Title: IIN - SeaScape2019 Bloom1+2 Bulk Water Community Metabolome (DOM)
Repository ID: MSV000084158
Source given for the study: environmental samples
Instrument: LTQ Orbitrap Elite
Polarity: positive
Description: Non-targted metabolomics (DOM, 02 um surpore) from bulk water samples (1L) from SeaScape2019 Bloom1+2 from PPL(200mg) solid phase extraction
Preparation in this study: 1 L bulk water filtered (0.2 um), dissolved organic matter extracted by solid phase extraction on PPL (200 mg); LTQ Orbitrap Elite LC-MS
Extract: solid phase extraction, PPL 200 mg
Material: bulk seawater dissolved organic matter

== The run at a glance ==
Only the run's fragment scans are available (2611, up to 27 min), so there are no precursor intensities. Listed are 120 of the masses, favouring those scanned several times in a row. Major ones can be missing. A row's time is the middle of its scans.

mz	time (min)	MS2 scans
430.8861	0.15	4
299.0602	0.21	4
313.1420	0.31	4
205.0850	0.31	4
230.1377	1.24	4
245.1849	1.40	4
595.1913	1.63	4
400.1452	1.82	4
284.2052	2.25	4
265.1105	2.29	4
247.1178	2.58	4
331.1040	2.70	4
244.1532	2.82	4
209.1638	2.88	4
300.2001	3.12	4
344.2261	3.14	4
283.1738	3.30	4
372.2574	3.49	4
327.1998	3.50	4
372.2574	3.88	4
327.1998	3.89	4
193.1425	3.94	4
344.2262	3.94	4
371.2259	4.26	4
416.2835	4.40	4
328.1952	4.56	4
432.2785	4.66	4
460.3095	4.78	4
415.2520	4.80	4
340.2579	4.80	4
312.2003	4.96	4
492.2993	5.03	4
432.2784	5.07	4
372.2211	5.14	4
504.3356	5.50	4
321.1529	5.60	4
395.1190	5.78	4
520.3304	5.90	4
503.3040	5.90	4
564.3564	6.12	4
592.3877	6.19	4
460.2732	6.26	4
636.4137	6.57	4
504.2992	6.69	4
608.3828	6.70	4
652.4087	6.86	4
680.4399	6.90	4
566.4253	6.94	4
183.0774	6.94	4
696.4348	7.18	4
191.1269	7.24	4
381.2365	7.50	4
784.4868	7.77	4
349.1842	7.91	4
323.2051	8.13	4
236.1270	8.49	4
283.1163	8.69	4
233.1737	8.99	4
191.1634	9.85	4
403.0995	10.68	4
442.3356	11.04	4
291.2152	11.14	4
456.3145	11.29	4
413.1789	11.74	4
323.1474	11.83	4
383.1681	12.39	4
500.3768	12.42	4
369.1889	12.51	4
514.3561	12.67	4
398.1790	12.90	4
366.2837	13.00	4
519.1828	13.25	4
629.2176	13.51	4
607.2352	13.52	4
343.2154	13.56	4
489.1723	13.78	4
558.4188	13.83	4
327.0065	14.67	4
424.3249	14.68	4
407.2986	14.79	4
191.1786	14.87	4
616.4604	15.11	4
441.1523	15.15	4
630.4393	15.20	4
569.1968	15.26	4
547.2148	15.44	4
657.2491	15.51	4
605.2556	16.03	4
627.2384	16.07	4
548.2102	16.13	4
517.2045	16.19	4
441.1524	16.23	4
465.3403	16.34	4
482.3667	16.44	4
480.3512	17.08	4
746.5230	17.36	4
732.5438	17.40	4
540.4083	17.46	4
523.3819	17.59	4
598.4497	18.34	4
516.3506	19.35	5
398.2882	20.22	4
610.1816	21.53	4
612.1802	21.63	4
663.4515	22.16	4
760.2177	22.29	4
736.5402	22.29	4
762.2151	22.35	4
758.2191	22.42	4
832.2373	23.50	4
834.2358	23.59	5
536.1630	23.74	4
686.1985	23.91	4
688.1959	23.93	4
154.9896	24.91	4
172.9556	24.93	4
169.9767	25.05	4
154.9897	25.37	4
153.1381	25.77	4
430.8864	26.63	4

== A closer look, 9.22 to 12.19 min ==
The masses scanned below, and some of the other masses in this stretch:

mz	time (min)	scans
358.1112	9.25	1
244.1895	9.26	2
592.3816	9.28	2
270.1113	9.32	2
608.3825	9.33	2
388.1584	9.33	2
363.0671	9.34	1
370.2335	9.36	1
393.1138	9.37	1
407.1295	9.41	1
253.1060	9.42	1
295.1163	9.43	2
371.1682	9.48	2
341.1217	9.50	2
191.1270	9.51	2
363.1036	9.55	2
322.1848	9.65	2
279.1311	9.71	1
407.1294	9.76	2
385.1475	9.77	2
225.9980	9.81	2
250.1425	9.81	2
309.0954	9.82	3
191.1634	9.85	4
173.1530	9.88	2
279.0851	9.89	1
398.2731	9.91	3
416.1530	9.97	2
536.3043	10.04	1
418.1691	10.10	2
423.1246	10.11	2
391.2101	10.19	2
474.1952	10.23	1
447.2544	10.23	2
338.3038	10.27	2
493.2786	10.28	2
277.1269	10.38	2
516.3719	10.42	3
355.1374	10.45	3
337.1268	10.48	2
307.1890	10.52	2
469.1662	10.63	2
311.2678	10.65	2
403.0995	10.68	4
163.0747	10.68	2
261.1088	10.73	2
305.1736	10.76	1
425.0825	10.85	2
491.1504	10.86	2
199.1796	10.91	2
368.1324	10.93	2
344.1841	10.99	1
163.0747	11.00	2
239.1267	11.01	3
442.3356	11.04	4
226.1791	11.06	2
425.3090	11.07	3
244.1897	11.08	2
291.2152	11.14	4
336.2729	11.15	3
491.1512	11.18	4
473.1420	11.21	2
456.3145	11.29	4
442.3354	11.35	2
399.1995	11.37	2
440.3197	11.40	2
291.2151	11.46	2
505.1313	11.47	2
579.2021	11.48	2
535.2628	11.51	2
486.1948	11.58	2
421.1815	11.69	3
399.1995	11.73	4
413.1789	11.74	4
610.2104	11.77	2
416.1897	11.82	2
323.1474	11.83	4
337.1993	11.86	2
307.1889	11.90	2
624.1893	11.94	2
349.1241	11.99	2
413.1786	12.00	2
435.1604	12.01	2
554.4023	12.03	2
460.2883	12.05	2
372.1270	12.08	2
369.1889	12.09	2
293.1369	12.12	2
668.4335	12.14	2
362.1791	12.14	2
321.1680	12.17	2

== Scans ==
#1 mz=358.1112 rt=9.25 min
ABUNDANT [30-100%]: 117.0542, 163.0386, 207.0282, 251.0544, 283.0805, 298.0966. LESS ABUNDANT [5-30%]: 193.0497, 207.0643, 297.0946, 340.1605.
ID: Ion C15H20NO9+, likely [M+NH4]+ of C15H16O9; structure open. Class: Benzene and substituted derivatives.
Assigned peaks:
m/z 283.0805 C13H15O7+ loss of C2H5NO2
m/z 251.0544 C12H11O6+ loss of C3H9NO3
m/z 207.0643 C11H11O4+ loss of C4H9NO5
m/z 207.0282 C10H7O5+ loss of C5H13NO4
m/z 193.0497 C10H9O4+ loss of C5H11NO5
m/z 163.0386 C9H7O3+ loss of C6H13NO6
m/z 117.0542 C5H9O3+

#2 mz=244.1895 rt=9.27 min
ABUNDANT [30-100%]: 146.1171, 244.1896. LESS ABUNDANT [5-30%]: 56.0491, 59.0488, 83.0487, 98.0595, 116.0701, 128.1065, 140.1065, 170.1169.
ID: Tentatively CC(C)(O)CON1C(C)(C)CC(=O)CC1(C)C (C13H25NO3, [M+H]+).
Ranked candidates for C13H25NO3 [M+H]+:
CC(C)(O)CON1C(C)(C)CC(=O)CC1(C)C 0.63
CC(C)(O)CON1CCC(=O)C(C)(C)C1(C)C 0.07
none of these 0.30
Assigned peaks:
m/z 244.1896 C13H26NO3+ precursor
m/z 170.1169 C9H16NO2+ loss of C4H10O
m/z 146.1171 C7H16NO2+ loss of C6H10O
m/z 140.1065 C8H14NO+ loss of C5H12O2
m/z 128.1065 C7H14NO+ loss of C6H12O2
m/z 116.0701 C5H10NO2+ loss of C8H16O
m/z 98.0595 C5H8NO+ loss of C8H18O2
m/z 83.0487 C5H7O+ loss of C8H19NO2
m/z 59.0488 C3H7O+ loss of C10H19NO2
m/z 56.0491 C3H6N+ loss of C10H20O3

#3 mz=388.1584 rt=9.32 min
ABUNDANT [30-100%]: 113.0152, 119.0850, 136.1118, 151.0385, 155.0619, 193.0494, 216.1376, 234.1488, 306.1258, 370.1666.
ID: Ion formula C17H26NO9+; adduct and structure open. This scan alone may not settle the call.

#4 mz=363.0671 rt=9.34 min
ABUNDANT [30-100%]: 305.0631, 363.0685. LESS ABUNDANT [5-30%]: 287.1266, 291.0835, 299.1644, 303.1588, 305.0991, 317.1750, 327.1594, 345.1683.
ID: Ion formula C15H16NaO9+; adduct and structure open. This ion alone may not settle the call.

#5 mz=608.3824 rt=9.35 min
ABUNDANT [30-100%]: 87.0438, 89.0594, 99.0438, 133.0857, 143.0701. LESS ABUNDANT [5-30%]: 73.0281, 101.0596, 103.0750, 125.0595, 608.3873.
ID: Ion C26H58NO14+, likely [M+NH4]+ of C26H54O14; structure open.
Ranked candidates for C26H54O14 [M+NH4]+:
HO-PEG13-OH, OCCOCCOCCOCCOCCOCCOCCOCCOCCOCCOCCOCCOCCO 0.17
none of these 0.83
Assigned peaks:
m/z 608.3873 C26H58NO14+ precursor
m/z 143.0701 C7H11O3+
m/z 133.0857 C6H13O3+
m/z 125.0595 C7H9O2+
m/z 103.0750 C5H11O2+
m/z 101.0596 C5H9O2+
m/z 99.0438 C5H7O2+
m/z 89.0594 C4H9O2+
m/z 87.0438 C4H7O2+
m/z 73.0281 C3H5O2+

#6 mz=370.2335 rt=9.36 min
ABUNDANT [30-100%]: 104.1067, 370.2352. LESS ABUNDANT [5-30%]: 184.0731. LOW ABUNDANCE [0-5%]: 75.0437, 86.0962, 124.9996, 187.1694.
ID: Tentatively the lipid LPC O-8:0 (C16H36NO6P, [M+H]+).
Assigned peaks:
m/z 370.2352 C16H37NO6P+ precursor
m/z 184.0731 C5H15NO4P+ loss of C11H22O2
m/z 104.1067 C5H14NO+
m/z 86.0962 C5H12N+

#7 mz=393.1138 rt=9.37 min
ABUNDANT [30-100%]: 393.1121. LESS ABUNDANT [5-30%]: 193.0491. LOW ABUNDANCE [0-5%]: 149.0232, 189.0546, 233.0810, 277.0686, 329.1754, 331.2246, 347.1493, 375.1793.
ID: Ranked ion formulas (unconfirmed): C14H26KO10+ 0.14.

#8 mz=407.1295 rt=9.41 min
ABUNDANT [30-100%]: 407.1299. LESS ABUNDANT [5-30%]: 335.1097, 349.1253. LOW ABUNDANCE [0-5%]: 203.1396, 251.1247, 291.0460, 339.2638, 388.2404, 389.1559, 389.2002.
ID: Ion C18H24NaO9+, likely [M+Na]+ of C18H24O9; structure open.
Assigned peaks:
m/z 407.1299 C18H24NaO9+ precursor
m/z 349.1253 C16H22NaO7+ loss of C2H2O2
m/z 335.1097 C15H20NaO7+ loss of C3H4O2
m/z 291.0460 C12H12NaO7+ loss of C6H12O2
m/z 251.1247 C12H20NaO4+ loss of C6H4O5
m/z 203.1396 C12H20NaO+

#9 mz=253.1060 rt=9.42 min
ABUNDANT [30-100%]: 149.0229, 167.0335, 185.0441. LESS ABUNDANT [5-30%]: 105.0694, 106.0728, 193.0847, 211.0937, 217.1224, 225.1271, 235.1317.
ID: Mass differences fit C5H8 to 185.0441. Ranked ion formulas (unconfirmed): C13H17O5+ 0.90. The first would be C13H16O5 as [M+H]+. Assuming C13H17O5+: peaks explained: 193.0847 C11H13O3+, 185.0441 C8H9O5+, 167.0335 C8H7O4+, 149.0229 C8H5O3+, 105.0694 C8H9+.

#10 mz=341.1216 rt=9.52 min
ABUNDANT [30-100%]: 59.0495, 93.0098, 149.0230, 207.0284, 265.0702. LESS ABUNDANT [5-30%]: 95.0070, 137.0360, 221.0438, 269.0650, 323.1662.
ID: Ion C16H21O8+, likely [M+H]+ of C16H20O8; structure open.
Assigned peaks:
m/z 269.0650 C12H13O7+ loss of C4H8O
m/z 265.0702 C13H13O6+ loss of C3H8O2
m/z 221.0438 C11H9O5+ loss of C5H12O3
m/z 207.0284 C10H7O5+ loss of C6H14O3
m/z 149.0230 C8H5O3+ loss of C8H16O5
m/z 59.0495 C3H7O+

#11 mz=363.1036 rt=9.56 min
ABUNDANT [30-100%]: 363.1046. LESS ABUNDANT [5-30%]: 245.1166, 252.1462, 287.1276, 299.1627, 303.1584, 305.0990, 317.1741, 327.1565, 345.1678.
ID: Elutes with scan 10, and together they fit one molecule, C16H20O8, as [M+H]+ there and [M+Na]+ here. The ion is then C16H20NaO8+.

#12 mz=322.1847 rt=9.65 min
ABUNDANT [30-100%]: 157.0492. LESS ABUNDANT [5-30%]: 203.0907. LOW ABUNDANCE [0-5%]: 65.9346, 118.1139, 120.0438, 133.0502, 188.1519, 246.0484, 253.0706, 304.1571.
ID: Ion C14H28NO7+, likely [M+NH4]+ of C14H24O7; structure open. This scan alone may not settle the call.
Assigned peaks:
m/z 203.0907 C9H15O5+ loss of C5H13NO2
m/z 157.0492 C7H9O4+

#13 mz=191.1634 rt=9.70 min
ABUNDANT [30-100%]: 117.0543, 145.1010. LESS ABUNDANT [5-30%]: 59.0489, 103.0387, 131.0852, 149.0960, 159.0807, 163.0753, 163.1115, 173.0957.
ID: Best ion formula, uncertain: C10H23O3+. This scan alone may not settle the call.

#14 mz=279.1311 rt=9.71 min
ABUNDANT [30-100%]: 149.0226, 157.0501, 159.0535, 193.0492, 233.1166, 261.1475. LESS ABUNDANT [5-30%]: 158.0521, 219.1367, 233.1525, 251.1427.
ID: By mass alone: 157.0501 C8H5N4+.

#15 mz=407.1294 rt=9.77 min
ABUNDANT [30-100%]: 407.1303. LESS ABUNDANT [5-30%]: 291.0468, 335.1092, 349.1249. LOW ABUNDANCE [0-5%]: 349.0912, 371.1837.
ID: Best ion formula, uncertain: C18H24NaO9+.
Assigned peaks:
m/z 407.1303 C18H24NaO9+ precursor
m/z 349.1249 C16H22NaO7+ loss of C2H2O2
m/z 335.1092 C15H20NaO7+ loss of C3H4O2
m/z 291.0468 C12H12NaO7+ loss of C6H12O2

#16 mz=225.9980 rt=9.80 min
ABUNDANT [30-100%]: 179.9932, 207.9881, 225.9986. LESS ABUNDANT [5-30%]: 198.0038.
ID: [M+H]+ of C9H7NO2S2, probably 2-(1,3-benzothiazol-2-ylsulfanyl)acetic acid, O=C(O)CSc1nc2ccccc2s1.
Ranked candidates for C9H7NO2S2 [M+H]+:
2-(1,3-benzothiazol-2-ylsulfanyl)acetic acid, O=C(O)CSc1nc2ccccc2s1 0.79
none of these 0.21
Assigned peaks:
m/z 225.9986 C9H8NO2S2+ precursor
m/z 207.9881 C9H6NOS2+ loss of H2O
m/z 198.0038 C8H8NOS2+ loss of CO
m/z 179.9932 C8H6NS2+ loss of CH2O2

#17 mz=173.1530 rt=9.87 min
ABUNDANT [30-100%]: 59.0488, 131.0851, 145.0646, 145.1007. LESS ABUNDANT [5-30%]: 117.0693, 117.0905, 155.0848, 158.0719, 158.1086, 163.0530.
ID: Ion formula C10H21O2+; adduct and structure open.

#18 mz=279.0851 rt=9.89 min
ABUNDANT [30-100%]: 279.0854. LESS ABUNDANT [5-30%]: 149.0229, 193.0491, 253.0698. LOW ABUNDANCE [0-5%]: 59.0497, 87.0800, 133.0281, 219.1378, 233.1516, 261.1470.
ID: Best ion formula, uncertain: C14H15O6+.
Assigned peaks:
m/z 279.0854 C14H15O6+ precursor
m/z 253.0698 C12H13O6+ loss of C2H2
m/z 193.0491 C10H9O4+ loss of C4H6O2
m/z 149.0229 C8H5O3+ loss of C6H10O3
m/z 133.0281 C8H5O2+ loss of C6H10O4
m/z 59.0497 C3H7O+

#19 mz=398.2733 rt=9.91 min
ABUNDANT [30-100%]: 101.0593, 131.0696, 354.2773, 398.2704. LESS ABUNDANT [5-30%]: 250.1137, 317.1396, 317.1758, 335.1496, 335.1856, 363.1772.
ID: By mass alone: 131.0696 C6H11O3+, 101.0593 C5H9O2+.

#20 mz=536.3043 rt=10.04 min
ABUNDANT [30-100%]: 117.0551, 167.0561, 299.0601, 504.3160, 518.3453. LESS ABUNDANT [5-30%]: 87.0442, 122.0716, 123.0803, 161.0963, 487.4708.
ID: Best ion formula, uncertain: C25H46NO11+.
Assigned peaks:
m/z 299.0601 C9H15O11+
m/z 161.0963 C11H13O+
m/z 123.0803 C8H11O+
m/z 122.0716 C8H10O+•
m/z 117.0551 C5H9O3+
m/z 87.0442 C4H7O2+

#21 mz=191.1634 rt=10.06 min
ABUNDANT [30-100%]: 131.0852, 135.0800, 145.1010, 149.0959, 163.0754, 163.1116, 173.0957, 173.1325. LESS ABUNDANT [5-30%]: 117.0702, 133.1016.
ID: Best ion formula, uncertain: C10H23O3+. This scan alone may not settle the call.

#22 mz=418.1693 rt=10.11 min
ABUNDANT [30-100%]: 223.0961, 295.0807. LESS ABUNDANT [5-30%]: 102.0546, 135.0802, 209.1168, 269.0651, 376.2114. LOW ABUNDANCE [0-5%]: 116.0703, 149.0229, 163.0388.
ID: Ion formula C18H28NO10+; adduct and structure open. This ion alone may not settle the call. Some main peaks are unassigned, so the spectrum may be mixed.

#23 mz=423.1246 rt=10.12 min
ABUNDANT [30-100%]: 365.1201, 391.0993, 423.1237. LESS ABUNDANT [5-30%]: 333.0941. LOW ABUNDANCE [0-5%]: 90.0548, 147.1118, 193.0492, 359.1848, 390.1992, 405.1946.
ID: Ion C18H24NaO10+, likely [M+Na]+ of C18H24O10; structure open. Class: Benzene and substituted derivatives.
Ranked candidates for C18H24O10 [M+Na]+:
COC(=O)C1=C(O)C(C(=O)OC)C2(O)C(C(=O)OC)C(C)CC1C2C(=O)OC 0.25
none of these 0.75
Assigned peaks:
m/z 423.1237 C18H24NaO10+ precursor
m/z 391.0993 C17H20NaO9+ loss of CH4O
m/z 365.1201 C16H22NaO8+ loss of C2H2O2
m/z 333.0941 C15H18NaO7+ loss of C3H6O3

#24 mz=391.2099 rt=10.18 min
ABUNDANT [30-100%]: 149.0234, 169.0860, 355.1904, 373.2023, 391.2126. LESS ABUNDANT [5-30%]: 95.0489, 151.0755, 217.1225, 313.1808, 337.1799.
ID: Ion C22H31O6+, likely [M+H]+ of C22H30O6; structure open.
Assigned peaks:
m/z 391.2126 C22H31O6+ precursor
m/z 355.1904 C22H27O4+ loss of 2 H2O
m/z 337.1799 C22H25O3+ loss of 3 H2O
m/z 217.1225 C14H17O2+ loss of C8H14O4
m/z 169.0860 C9H13O3+
m/z 151.0755 C9H11O2+
m/z 149.0234 C8H5O3+
m/z 95.0489 C6H7O+

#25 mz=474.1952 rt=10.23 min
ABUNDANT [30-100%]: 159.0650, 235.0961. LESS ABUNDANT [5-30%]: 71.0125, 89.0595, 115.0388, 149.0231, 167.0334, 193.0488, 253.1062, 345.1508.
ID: Ion C21H32NO11+, likely [M+NH4]+ of C21H28O11; structure open.
Assigned peaks:
m/z 253.1062 C13H17O5+
m/z 235.0961 C13H15O4+
m/z 193.0488 C10H9O4+
m/z 167.0334 C8H7O4+
m/z 159.0650 C7H11O4+
m/z 149.0231 C8H5O3+
m/z 115.0388 C5H7O3+
m/z 89.0595 C4H9O2+
m/z 71.0125 C3H3O2+

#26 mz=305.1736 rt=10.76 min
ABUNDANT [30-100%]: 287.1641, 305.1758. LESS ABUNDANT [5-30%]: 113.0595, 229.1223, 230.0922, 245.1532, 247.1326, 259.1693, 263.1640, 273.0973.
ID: Ion C18H25O4+, likely [M+H]+ of C18H24O4; structure open.
Assigned peaks:
m/z 305.1758 C18H25O4+ precursor
m/z 287.1641 C18H23O3+ loss of H2O
m/z 263.1640 C16H23O3+ loss of C2H2O
m/z 259.1693 C17H23O2+ loss of CH2O2
m/z 247.1326 C15H19O3+ loss of C3H6O
m/z 245.1532 C16H21O2+ loss of C2H4O2
m/z 230.0922 C14H14O3+•
m/z 229.1223 C15H17O2+ loss of C3H8O2
m/z 113.0595 C6H9O2+ loss of C12H16O2

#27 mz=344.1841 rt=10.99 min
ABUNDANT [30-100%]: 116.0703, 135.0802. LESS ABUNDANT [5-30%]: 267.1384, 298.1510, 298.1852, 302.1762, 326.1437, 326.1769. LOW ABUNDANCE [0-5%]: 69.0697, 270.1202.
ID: Ranked ion formulas (unconfirmed): C20H26NO4+ 0.90. The first would be C20H25NO4 as [M+H]+. Assuming C20H26NO4+: assigned product ions: 135.0802 C9H11O+, 116.0703 C5H10NO2+, 69.0697 C5H9+.

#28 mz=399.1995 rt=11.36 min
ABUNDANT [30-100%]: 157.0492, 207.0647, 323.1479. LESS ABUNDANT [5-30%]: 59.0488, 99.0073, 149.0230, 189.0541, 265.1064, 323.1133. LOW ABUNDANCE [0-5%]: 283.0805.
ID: Ion C20H31O8+, likely [M+H]+ of C20H30O8; structure open. Class: Benzene and substituted derivatives.
Ranked candidates for C20H30O8 [M+H]+:
bis[2-(2-hydroxypropoxy)propyl] benzene-1,4-dicarboxylate, CC(O)COC(C)COC(=O)c1ccc(C(=O)OCC(C)OCC(C)O)cc1 0.20
CC(O)COCC(C)OC(=O)c1ccc(C(=O)OC(C)COCC(C)O)cc1 0.08
bis[3-(3-hydroxypropoxy)propyl] benzene-1,4-dicarboxylate, O=C(OCCCOCCCO)c1ccc(C(=O)OCCCOCCCO)cc1 0.06
bis[3-(3-hydroxypropoxy)propyl] benzene-1,3-dicarboxylate, O=C(OCCCOCCCO)c1cccc(C(=O)OCCCOCCCO)c1 0.05
none of these 0.61
Assigned peaks:
m/z 323.1479 C17H23O6+ loss of C3H8O2
m/z 283.0805 C13H15O7+ loss of C7H16O
m/z 265.1064 C14H17O5+ loss of C6H14O3
m/z 207.0647 C11H11O4+ loss of C9H20O4
m/z 189.0541 C11H9O3+
m/z 157.0492 C7H9O4+
m/z 149.0230 C8H5O3+
m/z 99.0073 C4H3O3+
m/z 59.0488 C3H7O+

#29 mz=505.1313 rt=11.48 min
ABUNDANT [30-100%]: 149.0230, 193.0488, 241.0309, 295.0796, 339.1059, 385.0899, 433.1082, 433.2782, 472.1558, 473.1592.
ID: Best ion formula, uncertain: C24H25O12+.

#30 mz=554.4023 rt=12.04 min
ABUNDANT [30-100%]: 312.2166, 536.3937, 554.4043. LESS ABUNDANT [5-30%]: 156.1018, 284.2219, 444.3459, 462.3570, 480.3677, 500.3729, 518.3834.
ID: Ion C31H56NO7+, likely [M+H]+ of C31H55NO7; structure open.
Assigned peaks:
m/z 554.4043 C31H56NO7+ precursor
m/z 536.3937 C31H54NO6+ loss of H2O
m/z 518.3834 C31H52NO5+ loss of 2 H2O
m/z 500.3729 C31H50NO4+ loss of 3 H2O
m/z 480.3677 C28H50NO5+ loss of C3H6O2
m/z 462.3570 C28H48NO4+ loss of C3H8O3
m/z 444.3459 C28H46NO3+
m/z 312.2166 C17H30NO4+
m/z 284.2219 C16H30NO3+
m/z 156.1018 C8H14NO2+

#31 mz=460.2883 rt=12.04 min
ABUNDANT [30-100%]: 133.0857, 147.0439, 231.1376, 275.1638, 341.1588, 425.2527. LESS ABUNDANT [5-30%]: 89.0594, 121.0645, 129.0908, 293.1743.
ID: Ion C23H42NO8+, likely [M+NH4]+ of C23H38O8; structure open. Class: Organooxygen compounds.
Assigned peaks:
m/z 425.2527 C23H37O7+ loss of H2O + NH3
m/z 231.1376 C15H19O2+
m/z 147.0439 C9H7O2+
m/z 133.0857 C6H13O3+
m/z 129.0908 C7H13O2+
m/z 121.0645 C8H9O+
m/z 89.0594 C4H9O2+

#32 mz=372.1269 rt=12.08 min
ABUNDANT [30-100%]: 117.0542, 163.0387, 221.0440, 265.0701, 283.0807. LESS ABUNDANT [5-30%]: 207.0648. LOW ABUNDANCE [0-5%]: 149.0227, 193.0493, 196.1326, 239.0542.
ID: Ion C16H22NO9+, likely [M+NH4]+ of C16H18O9; structure open.
Assigned peaks:
m/z 283.0807 C13H15O7+ loss of C3H7NO2
m/z 265.0701 C13H13O6+ loss of C3H9NO3
m/z 221.0440 C11H9O5+ loss of C5H13NO4
m/z 207.0648 C11H11O4+ loss of C5H11NO5
m/z 193.0493 C10H9O4+ loss of C6H13NO5
m/z 163.0387 C9H7O3+
m/z 117.0542 C5H9O3+

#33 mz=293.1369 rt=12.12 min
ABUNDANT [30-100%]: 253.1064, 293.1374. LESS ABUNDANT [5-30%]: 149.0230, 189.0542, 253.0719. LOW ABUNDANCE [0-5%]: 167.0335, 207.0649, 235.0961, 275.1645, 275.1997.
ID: Best ion formula, uncertain: C16H21O5+.
Assigned peaks:
m/z 293.1374 C16H21O5+ precursor
m/z 253.1064 C13H17O5+ loss of C3H4
m/z 207.0649 C11H11O4+ loss of C5H10O
m/z 189.0542 C11H9O3+ loss of C5H12O2
m/z 167.0335 C8H7O4+ loss of C8H14O
m/z 149.0230 C8H5O3+ loss of C8H16O2

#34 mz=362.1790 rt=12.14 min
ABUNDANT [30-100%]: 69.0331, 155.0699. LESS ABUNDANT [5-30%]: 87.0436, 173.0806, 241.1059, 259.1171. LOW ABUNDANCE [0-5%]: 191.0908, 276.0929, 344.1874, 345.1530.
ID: Ion C16H28NO8+, likely [M+NH4]+ of C16H24O8; structure open.
Ranked candidates for C16H24O8 [M+NH4]+:
CC1CC(=O)OC(C)CC(=O)OC(C)CC(=O)OC(C)CC(=O)O1 0.48
CC=CC(=O)OC(C)CC(=O)OC(C)CC(=O)OC(C)CC(=O)O (in silico) 0.03
none of these 0.49
Assigned peaks:
m/z 345.1530 C16H25O8+ loss of NH3
m/z 259.1171 C12H19O6+ loss of C4H9NO2
m/z 241.1059 C12H17O5+ loss of C4H11NO3
m/z 173.0806 C8H13O4+ loss of C8H15NO4
m/z 155.0699 C8H11O3+
m/z 87.0436 C4H7O2+
m/z 69.0331 C4H5O+

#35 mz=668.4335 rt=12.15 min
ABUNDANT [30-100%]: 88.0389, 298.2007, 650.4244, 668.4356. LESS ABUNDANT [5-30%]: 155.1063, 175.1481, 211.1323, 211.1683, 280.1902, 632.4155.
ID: Ion formula C36H62NO10+; adduct and structure open.
Assigned peaks:
m/z 668.4356 C36H62NO10+ precursor
m/z 650.4244 C36H60NO9+ loss of H2O
m/z 632.4155 C36H58NO8+ loss of 2 H2O
m/z 298.2007 C16H28NO4+
m/z 280.1902 C16H26NO3+
m/z 211.1683 C13H23O2+
m/z 211.1323 C12H19O3+
m/z 175.1481 C13H19+
m/z 155.1063 C9H15O2+
m/z 88.0389 C3H6NO2+

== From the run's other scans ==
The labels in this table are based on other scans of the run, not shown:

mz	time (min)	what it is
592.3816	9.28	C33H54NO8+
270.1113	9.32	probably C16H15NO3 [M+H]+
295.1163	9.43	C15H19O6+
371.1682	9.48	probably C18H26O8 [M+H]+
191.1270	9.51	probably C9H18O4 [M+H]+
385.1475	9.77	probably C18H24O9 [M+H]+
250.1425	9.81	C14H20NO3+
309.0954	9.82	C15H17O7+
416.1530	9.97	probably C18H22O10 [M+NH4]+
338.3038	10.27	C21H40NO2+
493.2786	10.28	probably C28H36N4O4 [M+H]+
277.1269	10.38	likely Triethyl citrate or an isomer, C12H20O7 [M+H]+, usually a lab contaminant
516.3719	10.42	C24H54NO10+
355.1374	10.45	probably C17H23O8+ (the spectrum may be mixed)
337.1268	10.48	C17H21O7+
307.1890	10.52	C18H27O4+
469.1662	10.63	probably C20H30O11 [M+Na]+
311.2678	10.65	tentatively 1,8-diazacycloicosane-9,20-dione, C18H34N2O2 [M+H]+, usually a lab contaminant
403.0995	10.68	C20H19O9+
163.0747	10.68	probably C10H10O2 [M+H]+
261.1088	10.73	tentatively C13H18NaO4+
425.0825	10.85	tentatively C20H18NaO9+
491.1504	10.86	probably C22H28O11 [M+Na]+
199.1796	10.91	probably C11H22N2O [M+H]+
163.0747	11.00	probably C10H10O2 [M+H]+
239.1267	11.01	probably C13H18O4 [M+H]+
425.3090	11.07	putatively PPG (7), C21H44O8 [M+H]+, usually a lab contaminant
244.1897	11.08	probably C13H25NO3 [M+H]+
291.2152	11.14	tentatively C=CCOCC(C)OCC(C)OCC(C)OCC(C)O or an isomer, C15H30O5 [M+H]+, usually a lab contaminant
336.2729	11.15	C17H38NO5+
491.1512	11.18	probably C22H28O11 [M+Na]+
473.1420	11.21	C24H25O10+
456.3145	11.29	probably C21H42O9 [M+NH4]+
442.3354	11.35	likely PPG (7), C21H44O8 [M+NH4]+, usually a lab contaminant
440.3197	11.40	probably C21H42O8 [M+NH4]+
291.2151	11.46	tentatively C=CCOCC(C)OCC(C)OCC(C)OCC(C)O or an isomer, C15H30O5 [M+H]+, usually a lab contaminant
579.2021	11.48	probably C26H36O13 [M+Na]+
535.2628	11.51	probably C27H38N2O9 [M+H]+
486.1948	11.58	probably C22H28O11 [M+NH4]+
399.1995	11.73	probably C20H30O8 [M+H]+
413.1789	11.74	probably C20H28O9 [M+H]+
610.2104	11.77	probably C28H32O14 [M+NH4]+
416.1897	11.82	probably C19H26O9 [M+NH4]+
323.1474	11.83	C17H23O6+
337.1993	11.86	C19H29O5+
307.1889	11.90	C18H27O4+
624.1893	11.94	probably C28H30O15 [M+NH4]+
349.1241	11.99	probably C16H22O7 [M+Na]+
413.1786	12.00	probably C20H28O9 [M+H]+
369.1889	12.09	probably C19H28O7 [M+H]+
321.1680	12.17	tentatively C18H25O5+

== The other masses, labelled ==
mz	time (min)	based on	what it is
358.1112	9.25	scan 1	probably C15H16O9 [M+NH4]+
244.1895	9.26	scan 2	tentatively CC(C)(O)CON1C(C)(C)CC(=O)CC1(C)C, C13H25NO3 [M+H]+, usually a lab contaminant
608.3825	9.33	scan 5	probably C26H54O14 [M+NH4]+, in a PEG-type series, so probably a contaminant
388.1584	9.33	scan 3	probably C17H26NO9+
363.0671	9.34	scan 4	probably C15H16NaO9+
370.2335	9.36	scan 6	tentatively LPC O-8:0, C16H36NO6P [M+H]+
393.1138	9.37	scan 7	unknown
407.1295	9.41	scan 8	probably C18H24O9 [M+Na]+
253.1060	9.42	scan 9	unknown
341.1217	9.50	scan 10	probably C16H20O8 [M+H]+
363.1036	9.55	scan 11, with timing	probably [M+Na]+ of the molecule that gives 341.1217 (C16H20O8)
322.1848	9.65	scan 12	probably C14H24O7 [M+NH4]+
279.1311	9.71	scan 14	unknown
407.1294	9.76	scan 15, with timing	probably [M+Na]+ of the molecule that gives 385.1475 (C18H24O9)
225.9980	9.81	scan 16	likely 2-(1,3-benzothiazol-2-ylsulfanyl)acetic acid, C9H7NO2S2 [M+H]+, usually a lab contaminant
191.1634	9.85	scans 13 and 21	tentatively C10H23O3+
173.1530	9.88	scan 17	probably C10H21O2+
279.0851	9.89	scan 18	tentatively C14H15O6+
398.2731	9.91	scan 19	unknown
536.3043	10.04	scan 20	tentatively C25H46NO11+
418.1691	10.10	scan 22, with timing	probably [M+NH4]+ of the molecule that gives 423.1246 (C18H24O10)
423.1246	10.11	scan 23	probably C18H24O10 [M+Na]+
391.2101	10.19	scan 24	probably C22H30O6 [M+H]+
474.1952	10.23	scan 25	probably C21H28O11 [M+NH4]+
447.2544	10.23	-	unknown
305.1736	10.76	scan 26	probably C18H24O4 [M+H]+
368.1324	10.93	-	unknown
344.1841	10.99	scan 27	unknown
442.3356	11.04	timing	probably [M+NH4]+ of the molecule that gives 425.3090 (putatively PPG (7)), usually a lab contaminant
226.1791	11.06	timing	probably [M+H-H2O]+ of the molecule that gives 244.1897 (C13H25NO3)
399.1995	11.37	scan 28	probably C20H30O8 [M+H]+
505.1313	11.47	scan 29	tentatively C24H25O12+
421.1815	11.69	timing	probably [M+Na]+ of the molecule that gives 399.1995 (C20H30O8)
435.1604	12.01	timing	probably [M+Na]+ of the molecule that gives 413.1786 (C20H28O9)
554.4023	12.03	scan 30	probably C31H55NO7 [M+H]+
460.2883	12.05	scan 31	probably C23H38O8 [M+NH4]+
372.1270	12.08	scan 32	probably C16H18O9 [M+NH4]+
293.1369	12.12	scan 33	tentatively C16H21O5+
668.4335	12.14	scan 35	C36H62NO10+
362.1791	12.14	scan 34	probably C16H24O8 [M+NH4]+

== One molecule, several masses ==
- At 9.50 min, 2 masses probably come from one molecule, C16H20O8: 341.1217 [M+H]+ and 363.1036 [M+Na]+.
- At 9.77 min, 2 masses probably come from one molecule, C18H24O9: 385.1475 [M+H]+ and 407.1294 [M+Na]+.
- At 10.11 min, 2 masses probably come from one molecule, C18H24O10: 423.1246 [M+Na]+ and 418.1691 [M+NH4]+.
- At 11.07 min, 2 masses probably come from one molecule, putatively PPG (7) (C21H44O8), usually a lab contaminant: 425.3090 [M+H]+ and 442.3356 [M+NH4]+.
- At 11.08 min, 2 masses probably come from one molecule, C13H25NO3: 244.1897 [M+H]+ and 226.1791 [M+H-H2O]+.
- At 11.73 min, 2 masses probably come from one molecule, C20H30O8: 399.1995 [M+H]+ and 421.1815 [M+Na]+.
- At 12.00 min, 2 masses probably come from one molecule, C20H28O9: 413.1786 [M+H]+ and 435.1604 [M+Na]+.